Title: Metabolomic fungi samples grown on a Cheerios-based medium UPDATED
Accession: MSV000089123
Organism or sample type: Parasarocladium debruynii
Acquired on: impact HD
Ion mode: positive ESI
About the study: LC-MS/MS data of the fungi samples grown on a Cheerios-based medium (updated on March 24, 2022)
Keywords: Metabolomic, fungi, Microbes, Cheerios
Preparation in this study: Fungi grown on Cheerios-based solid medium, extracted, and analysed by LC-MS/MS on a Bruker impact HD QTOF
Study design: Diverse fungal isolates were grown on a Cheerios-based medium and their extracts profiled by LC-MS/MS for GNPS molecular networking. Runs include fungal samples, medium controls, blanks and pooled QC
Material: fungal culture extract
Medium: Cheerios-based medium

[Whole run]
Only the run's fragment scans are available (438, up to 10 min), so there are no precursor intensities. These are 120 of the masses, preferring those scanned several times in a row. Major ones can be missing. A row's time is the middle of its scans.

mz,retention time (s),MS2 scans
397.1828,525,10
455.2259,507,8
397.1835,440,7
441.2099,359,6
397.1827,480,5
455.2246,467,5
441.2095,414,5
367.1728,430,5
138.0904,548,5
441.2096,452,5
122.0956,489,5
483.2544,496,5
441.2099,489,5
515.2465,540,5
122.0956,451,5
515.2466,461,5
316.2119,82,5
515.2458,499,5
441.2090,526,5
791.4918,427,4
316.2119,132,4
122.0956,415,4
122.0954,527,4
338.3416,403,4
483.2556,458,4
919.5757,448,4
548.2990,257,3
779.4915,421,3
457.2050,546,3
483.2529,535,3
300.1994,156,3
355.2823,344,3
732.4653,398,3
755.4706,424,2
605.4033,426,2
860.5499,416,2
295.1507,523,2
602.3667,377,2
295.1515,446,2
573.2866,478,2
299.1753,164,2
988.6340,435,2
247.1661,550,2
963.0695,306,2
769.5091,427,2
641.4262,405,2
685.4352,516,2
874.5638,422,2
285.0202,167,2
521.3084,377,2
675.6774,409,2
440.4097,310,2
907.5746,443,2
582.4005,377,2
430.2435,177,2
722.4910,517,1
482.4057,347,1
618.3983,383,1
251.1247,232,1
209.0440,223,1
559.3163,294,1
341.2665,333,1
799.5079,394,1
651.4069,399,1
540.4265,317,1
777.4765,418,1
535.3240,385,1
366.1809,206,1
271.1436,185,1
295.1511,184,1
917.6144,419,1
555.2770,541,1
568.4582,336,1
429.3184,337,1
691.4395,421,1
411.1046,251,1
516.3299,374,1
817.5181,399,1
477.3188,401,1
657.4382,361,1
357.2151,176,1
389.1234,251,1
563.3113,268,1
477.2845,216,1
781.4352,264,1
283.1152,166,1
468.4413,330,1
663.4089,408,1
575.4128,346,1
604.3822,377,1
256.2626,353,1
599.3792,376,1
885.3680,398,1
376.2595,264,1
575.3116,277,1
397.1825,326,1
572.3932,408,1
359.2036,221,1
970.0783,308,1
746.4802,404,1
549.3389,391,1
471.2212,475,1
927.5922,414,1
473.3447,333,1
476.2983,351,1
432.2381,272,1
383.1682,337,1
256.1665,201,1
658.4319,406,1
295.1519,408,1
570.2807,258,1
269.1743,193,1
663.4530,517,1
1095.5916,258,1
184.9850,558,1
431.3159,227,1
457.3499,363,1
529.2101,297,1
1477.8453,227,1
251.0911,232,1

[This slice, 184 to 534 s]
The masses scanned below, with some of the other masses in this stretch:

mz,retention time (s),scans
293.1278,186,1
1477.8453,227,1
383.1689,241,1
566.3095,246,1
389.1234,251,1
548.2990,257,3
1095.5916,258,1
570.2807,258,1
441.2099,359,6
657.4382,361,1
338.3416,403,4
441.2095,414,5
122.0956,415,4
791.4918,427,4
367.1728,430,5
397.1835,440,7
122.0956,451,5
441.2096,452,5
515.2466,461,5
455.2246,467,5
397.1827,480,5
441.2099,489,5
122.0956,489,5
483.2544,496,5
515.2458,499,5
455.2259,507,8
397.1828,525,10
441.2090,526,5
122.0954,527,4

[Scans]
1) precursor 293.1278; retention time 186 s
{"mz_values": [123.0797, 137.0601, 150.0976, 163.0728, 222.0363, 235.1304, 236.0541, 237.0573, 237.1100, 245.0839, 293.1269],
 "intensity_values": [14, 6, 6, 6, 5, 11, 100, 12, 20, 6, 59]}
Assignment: Likely Quinolactacin A, CCC(C)C1N=C(O)c2c1n(C)c1ccccc1c2=O (C16H18N2O2, [M+Na]+).
Fragment ions: 123.0797: C8H11O+; 163.0728: C8H12NaO2+; 236.0541: C12H9N2NaO2+•; 293.1269: C16H18N2NaO2+ precursor
Candidates for C16H18N2O2 [M+Na]+, with the chance of each: Quinolactacin A, CCC(C)C1N=C(O)c2c1n(C)c1ccccc1c2=O (0.70); Quinolactacin E, CC(C)CC1NC(=O)c2c1n(C)c1ccccc1c2=O (0.04); something else (0.26)

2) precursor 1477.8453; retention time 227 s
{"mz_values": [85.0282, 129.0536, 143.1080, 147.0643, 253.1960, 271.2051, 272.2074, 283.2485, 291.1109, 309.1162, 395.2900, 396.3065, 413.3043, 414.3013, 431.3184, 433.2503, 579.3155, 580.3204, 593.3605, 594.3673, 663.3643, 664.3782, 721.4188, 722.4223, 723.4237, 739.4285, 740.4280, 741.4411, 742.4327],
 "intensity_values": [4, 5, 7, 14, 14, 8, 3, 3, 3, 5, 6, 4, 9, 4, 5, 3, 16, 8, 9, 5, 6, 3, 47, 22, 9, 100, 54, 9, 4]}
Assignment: Composition C78H125O26+; not identified further. Another ion of the same compound would help confirm this. Much of the strong signal is not assigned to this ion.

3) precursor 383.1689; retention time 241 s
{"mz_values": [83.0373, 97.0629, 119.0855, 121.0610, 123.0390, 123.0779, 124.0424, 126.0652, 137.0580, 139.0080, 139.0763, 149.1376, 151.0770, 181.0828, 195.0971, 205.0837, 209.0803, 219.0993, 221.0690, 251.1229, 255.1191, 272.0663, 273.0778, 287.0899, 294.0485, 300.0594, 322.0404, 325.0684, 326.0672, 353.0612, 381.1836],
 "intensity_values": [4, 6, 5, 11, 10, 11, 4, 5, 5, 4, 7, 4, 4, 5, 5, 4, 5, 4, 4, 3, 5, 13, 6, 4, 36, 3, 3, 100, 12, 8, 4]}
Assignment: Tentative composition C19H27O8+. Another ion of the same compound would help confirm this. Much of the strong signal is not assigned to this ion.

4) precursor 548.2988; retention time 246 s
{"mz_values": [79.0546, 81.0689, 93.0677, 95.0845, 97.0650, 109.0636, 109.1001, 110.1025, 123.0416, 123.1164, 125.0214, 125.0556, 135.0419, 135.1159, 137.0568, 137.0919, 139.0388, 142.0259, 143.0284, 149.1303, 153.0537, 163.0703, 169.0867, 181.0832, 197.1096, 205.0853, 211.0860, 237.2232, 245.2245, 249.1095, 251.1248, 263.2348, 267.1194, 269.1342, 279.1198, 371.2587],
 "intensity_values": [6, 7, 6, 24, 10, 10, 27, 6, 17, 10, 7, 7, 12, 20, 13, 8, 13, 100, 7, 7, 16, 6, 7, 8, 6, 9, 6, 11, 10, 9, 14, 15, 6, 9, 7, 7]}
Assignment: Tentative composition C26H47NO9P+.
Fragment ions: 79.0546: C6H7+; 81.0689: C6H9+; 95.0845: C7H11+; 97.0650: C6H9O+; 109.0636: C7H9O+; 109.1001: C8H13+; 123.1164: C9H15+; 135.1159: C10H15+; 139.0388: C7H7O3+; 142.0259: C2H9NO4P+; 153.0537: C8H9O3+; 205.0853: C12H13O3+; 245.2245: C18H29+; 249.1095: C14H17O4+; 263.2348: C18H31O+; 279.1198: C15H19O5+; 371.2587: C24H35O3+
Candidates for C26H46NO9P [M+H]+, with the chance of each: AKML D, CC1CCCC=CCCCCCCCCC(O)C(O)C2OC2C(OP(=O)(O)OCCN)CC=CC(=O)O1 (0.23); something else (0.77)

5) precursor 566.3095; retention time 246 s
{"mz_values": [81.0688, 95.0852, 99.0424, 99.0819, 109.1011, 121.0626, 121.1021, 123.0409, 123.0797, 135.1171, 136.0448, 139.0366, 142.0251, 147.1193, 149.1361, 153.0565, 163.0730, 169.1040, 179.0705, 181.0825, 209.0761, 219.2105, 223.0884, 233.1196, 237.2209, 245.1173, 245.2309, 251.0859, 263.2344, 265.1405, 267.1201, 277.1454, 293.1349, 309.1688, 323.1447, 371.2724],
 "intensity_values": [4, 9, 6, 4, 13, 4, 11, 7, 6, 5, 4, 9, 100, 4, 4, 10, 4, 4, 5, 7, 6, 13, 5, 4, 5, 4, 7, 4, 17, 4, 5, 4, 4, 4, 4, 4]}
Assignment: Likely formula C26H48NO10P ([M+H]+, ion C26H49NO10P+). This scan alone may not settle the call.
Fragment ions: 81.0688: C6H9+; 95.0852: C7H11+; 109.1011: C8H13+; 123.0797: C8H11O+; 135.1171: C10H15+; 142.0251: C2H9NO4P+; 179.0705: C10H11O3+; 219.2105: C16H27+; 237.2209: C16H29O+; 245.1173: C15H17O3+; 251.0859: C20H11+; 263.2344: C18H31O+; 265.1405: C15H21O4+; 267.1201: C14H19O5+; 309.1688: C17H25O5+

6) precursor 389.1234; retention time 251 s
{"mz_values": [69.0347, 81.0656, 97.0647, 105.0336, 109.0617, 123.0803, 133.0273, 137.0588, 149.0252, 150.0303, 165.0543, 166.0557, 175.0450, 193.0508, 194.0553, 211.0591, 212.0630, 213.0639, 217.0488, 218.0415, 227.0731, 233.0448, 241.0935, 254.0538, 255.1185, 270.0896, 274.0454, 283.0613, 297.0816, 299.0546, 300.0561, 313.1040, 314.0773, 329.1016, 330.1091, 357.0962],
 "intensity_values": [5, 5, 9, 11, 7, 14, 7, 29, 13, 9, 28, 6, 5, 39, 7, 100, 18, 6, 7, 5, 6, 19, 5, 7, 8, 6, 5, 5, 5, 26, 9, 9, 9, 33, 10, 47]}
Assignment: Likely 3-O-methylfunicone, CC=Cc1occ(C(=O)c2c(OC)cc(OC)cc2C(=O)OC)c(=O)c1OC (C20H20O8, [M+H]+). Likely class: Organooxygen compounds.
Fragment ions: 97.0647: C6H9O+; 105.0336: C7H5O+ benzoyl; 123.0803: C8H11O+; 133.0273: C8H5O2+; 165.0543: C9H9O3+ from *c1coc(C=CC)c(OC)c1=O; 211.0591: C10H11O5+; 217.0488: C12H9O4+; 233.0448: C12H9O5+; 283.0613: C16H11O5+; 299.0546: C16H11O6+ (loss of C4H10O2); 313.1040: C18H17O5+ (loss of C2H4O3); 329.1016: C18H17O6+ from *c1cc(OC)cc(OC)c1C(=O)c1coc(C=CC)c(OC)c1=O; 330.1091: C18H18O6+•; 357.0962: C19H17O7+ (loss of CH4O)
Candidates for C20H20O8 [M+H]+, with the chance of each: 3-O-methylfunicone, CC=Cc1occ(C(=O)c2c(OC)cc(OC)cc2C(=O)OC)c(=O)c1OC (0.81); COC(=O)c1cc(OC)c(C2OC(=O)c3c(OC)cc(OC)cc32)c(OC)c1 (0.06); something else (0.13)

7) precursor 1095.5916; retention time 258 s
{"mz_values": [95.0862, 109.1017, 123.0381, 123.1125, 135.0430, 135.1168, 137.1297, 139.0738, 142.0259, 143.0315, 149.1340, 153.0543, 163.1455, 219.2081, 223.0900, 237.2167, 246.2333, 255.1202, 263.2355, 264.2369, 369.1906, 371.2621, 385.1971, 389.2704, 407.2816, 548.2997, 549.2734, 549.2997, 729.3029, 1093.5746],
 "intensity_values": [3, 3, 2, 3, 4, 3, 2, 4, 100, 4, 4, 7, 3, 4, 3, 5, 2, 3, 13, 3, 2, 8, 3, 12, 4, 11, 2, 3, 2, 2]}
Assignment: Tentatively AKML D, CC1CCCC=CCCCCCCCCC(O)C(O)C2OC2C(OP(=O)(O)OCCN)CC=CC(=O)O1 (C26H46NO9P, [2M+H]+). Another ion of the same compound would help confirm this.
Fragment ions: 135.0430: C8H7O2+; 139.0738: C8H11O2+; 142.0259: C2H9NO4P+; 153.0543: C8H9O3+; 263.2355: C18H31O+

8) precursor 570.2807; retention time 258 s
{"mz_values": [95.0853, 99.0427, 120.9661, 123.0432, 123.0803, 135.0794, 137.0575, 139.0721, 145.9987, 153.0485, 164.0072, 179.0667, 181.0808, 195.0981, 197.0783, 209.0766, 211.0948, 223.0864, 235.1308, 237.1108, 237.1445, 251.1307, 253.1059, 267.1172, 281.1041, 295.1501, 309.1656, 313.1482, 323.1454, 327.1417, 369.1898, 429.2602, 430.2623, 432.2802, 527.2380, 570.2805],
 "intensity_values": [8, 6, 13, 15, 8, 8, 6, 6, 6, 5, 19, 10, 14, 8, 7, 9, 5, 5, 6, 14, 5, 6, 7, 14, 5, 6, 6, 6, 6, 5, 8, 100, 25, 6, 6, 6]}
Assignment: Tentatively AKML D, CC1CCCC=CCCCCCCCCC(O)C(O)C2OC2C(OP(=O)(O)OCCN)CC=CC(=O)O1 (C26H46NO9P, [M+Na]+). Another ion of the same compound would help confirm this.
Fragment ions: 95.0853: C7H11+; 99.0427: C5H7O2+; 123.0803: C8H11O+; 135.0794: C9H11O+; 139.0721: C6H12NaO2+; 145.9987: C4H5NO3P+; 164.0072: C2H8NNaO4P+; 179.0667: C8H12NaO3+; 237.1445: C12H22NaO3+; 253.1059: C13H17O5+; 267.1172: C21H15+; 295.1501: C14H24NaO5+; 309.1656: C15H26NaO5+; 527.2380: C24H41NaO9P+ (loss of C2H5N); 570.2805: C26H46NNaO9P+ precursor

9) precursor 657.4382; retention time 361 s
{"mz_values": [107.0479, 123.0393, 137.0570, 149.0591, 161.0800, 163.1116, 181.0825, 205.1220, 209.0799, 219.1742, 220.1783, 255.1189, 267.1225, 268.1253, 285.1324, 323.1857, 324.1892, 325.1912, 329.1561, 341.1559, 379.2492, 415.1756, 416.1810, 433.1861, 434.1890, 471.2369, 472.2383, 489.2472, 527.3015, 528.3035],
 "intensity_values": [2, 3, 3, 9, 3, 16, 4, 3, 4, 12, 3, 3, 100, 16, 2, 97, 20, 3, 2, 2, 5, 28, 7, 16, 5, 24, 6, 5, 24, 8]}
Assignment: Tentatively CC(C)(C)c1cc(CCC(=O)OCC(CO)(CO)COC(=O)CCc2cc(C(C)(C)C)c(O)c(C(C)(C)C)c2)cc(C(C)(C)C)c1O (C39H60O8, [M+H]+).
Fragment ions: 149.0591: C9H9O2+; 163.1116: C11H15O+; 219.1742: C15H23O+; 267.1225: C14H19O5+; 323.1857: C18H27O5+; 379.2492: C22H35O5+; 415.1756: C23H27O7+; 433.1861: C23H29O8+; 471.2369: C27H35O7+; 489.2472: C27H37O8+; 527.3015: C31H43O7+
Candidates for C39H60O8 [M+H]+, with the chance of each: CC(C)(C)c1cc(CCC(=O)OCC(CO)(CO)COC(=O)CCc2cc(C(C)(C)C)c(O)c(C(C)(C)C)c2)cc(C(C)(C)C)c1O (0.64); CC(C)(C)c1cc(CCC(=O)OCC(C)(COC(=O)CCc2cc(C(C)(C)C)c(O)c(C(C)(C)C)c2)C(O)O)cc(C(C)(C)C)c1O (0.07); something else (0.29)

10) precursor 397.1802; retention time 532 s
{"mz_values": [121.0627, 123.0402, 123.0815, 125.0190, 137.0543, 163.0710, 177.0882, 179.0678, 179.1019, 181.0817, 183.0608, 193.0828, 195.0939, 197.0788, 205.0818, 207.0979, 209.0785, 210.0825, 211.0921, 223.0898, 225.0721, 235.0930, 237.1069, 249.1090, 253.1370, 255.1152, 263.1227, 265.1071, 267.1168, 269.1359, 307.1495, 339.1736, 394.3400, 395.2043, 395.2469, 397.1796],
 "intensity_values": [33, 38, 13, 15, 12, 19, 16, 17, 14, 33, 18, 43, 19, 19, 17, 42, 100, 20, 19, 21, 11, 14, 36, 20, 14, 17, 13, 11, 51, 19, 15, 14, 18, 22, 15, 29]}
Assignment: Likely formula C18H30O8 ([M+Na]+, ion C18H30NaO8+). This scan alone may not settle the call.
Fragment ions: 121.0627: C6H10NaO+; 177.0882: C9H14NaO2+; 179.0678: C8H12NaO3+; 183.0608: C7H12NaO4+; 193.0828: C9H14NaO3+; 205.0818: C10H14NaO3+; 207.0979: C10H16NaO3+; 211.0921: C9H16NaO4+; 225.0721: C9H14NaO5+; 235.0930: C11H16NaO4+; 249.1090: C12H18NaO4+; 263.1227: C13H20NaO4+; 307.1495: C15H24NaO5+ (loss of C3H6O3); 397.1796: C18H30NaO8+ precursor

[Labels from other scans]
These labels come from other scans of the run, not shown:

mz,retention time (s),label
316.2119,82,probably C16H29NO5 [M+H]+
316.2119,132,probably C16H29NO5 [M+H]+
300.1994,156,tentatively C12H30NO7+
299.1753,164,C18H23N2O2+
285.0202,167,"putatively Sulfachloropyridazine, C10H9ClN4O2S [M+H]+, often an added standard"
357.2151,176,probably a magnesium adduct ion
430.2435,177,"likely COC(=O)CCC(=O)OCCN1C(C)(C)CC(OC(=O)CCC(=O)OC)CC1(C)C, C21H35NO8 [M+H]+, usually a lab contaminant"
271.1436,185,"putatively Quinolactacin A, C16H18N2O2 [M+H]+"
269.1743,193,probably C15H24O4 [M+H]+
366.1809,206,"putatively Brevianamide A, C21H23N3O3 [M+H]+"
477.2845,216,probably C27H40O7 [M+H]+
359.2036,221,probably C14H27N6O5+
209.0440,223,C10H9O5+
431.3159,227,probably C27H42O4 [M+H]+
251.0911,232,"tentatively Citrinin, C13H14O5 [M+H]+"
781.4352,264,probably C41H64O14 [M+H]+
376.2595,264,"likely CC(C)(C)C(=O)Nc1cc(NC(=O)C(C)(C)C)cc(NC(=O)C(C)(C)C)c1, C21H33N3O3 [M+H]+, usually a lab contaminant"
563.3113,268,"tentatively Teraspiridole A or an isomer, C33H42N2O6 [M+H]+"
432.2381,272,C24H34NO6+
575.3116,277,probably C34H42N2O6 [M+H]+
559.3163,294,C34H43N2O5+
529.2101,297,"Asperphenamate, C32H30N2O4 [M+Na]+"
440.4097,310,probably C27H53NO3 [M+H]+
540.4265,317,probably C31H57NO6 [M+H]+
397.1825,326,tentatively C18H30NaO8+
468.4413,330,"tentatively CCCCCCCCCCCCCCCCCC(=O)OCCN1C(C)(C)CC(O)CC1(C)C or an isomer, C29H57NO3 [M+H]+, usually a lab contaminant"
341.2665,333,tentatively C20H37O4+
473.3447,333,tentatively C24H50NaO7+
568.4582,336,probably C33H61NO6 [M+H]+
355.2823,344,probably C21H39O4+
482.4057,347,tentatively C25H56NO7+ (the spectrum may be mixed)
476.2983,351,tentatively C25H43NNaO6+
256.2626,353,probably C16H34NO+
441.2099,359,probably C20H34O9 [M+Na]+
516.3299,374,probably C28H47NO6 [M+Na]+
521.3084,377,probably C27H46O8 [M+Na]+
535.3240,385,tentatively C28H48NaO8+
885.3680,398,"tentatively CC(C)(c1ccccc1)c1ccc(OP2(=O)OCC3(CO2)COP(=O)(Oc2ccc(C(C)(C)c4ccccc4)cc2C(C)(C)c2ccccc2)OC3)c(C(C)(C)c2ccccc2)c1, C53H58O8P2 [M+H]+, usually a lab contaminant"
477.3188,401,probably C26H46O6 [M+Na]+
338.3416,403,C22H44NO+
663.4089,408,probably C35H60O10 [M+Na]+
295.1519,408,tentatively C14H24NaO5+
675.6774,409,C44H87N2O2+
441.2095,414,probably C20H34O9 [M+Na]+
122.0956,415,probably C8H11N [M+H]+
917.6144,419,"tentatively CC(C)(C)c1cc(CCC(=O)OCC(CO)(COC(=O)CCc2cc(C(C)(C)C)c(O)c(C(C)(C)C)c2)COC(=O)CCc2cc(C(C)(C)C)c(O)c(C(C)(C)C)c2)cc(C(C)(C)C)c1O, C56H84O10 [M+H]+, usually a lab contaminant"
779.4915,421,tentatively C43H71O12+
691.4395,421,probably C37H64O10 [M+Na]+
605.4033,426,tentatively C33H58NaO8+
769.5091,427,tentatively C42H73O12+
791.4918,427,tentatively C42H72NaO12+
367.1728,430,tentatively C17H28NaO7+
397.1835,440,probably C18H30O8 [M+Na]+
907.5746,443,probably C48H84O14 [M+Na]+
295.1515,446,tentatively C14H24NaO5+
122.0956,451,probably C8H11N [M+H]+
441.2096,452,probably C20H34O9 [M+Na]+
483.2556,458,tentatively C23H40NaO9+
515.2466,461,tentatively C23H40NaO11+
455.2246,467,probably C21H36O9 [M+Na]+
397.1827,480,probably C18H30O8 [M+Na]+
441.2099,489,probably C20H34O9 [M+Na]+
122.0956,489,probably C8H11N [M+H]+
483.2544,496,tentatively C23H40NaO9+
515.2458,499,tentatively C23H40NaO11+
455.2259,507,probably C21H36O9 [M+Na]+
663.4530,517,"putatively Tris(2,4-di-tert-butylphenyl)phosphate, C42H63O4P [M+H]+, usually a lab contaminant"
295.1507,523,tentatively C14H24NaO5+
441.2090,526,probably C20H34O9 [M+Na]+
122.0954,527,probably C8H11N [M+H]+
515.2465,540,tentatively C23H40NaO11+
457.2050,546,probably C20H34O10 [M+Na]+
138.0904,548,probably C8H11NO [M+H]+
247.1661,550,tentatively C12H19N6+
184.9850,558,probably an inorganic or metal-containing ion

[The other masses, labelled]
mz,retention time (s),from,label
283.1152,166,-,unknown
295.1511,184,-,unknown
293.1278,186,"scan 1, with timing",probably [M+Na]+ of the molecule that gives 271.1436 (putatively Quinolactacin A)
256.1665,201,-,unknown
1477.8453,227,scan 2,probably C78H125O26+ (the spectrum may be mixed)
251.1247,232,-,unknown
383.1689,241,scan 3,tentatively C19H27O8+ (the spectrum may be mixed)
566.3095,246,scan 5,probably C26H48NO10P [M+H]+
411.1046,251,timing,probably [M+Na]+ of the molecule that gives 389.1234 (likely 3-O-methylfunicone)
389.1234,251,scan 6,"likely 3-O-methylfunicone, C20H20O8 [M+H]+"
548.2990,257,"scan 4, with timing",probably [M+H]+ of the molecule that gives 570.2807 (tentatively AKML D)
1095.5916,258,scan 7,"tentatively AKML D, C26H46NO9P [2M+H]+"
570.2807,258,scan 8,"tentatively AKML D, C26H46NO9P [M+Na]+"
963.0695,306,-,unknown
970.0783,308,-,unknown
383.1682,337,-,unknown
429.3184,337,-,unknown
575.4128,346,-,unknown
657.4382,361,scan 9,"tentatively CC(C)(C)c1cc(CCC(=O)OCC(CO)(CO)COC(=O)CCc2cc(C(C)(C)C)c(O)c(C(C)(C)C)c2)cc(C(C)(C)C)c1O, C39H60O8 [M+H]+, usually a lab contaminant"
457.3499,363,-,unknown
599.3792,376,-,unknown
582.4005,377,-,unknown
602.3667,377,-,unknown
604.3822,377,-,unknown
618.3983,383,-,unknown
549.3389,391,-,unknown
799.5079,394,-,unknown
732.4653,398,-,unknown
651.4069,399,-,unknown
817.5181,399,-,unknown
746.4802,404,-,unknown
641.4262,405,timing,probably [M+H]+ of the molecule that gives 663.4089 (C35H60O10)
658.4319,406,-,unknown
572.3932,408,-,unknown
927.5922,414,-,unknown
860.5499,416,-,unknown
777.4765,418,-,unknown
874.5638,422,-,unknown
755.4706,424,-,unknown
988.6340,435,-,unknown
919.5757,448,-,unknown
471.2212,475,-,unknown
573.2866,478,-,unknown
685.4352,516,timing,"probably [M+Na]+ of the molecule that gives 663.4530 (putatively Tris(2,4-di-tert-butylphenyl)phosphate), usually a lab contaminant"
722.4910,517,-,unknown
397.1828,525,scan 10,probably C18H30O8 [M+Na]+
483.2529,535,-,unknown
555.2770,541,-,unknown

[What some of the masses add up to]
- At 185 s, 2 masses probably come from one molecule, putatively Quinolactacin A (C16H18N2O2): 271.1436 [M+H]+ and 293.1278 [M+Na]+.
- At 251 s, 2 masses probably come from one molecule, likely 3-O-methylfunicone (C20H20O8): 389.1234 [M+H]+ and 411.1046 [M+Na]+.
- At 258 s, 2 masses probably come from one molecule, tentatively AKML D (C26H46NO9P): 570.2807 [M+Na]+ and 548.2990 [M+H]+.
- At 408 s, 2 masses probably come from one molecule, C35H60O10: 663.4089 [M+Na]+ and 641.4262 [M+H]+.
- At 517 s, 2 masses probably come from one molecule, putatively Tris(2,4-di-tert-butylphenyl)phosphate (C42H63O4P), usually a lab contaminant: 663.4530 [M+H]+ and 685.4352 [M+Na]+.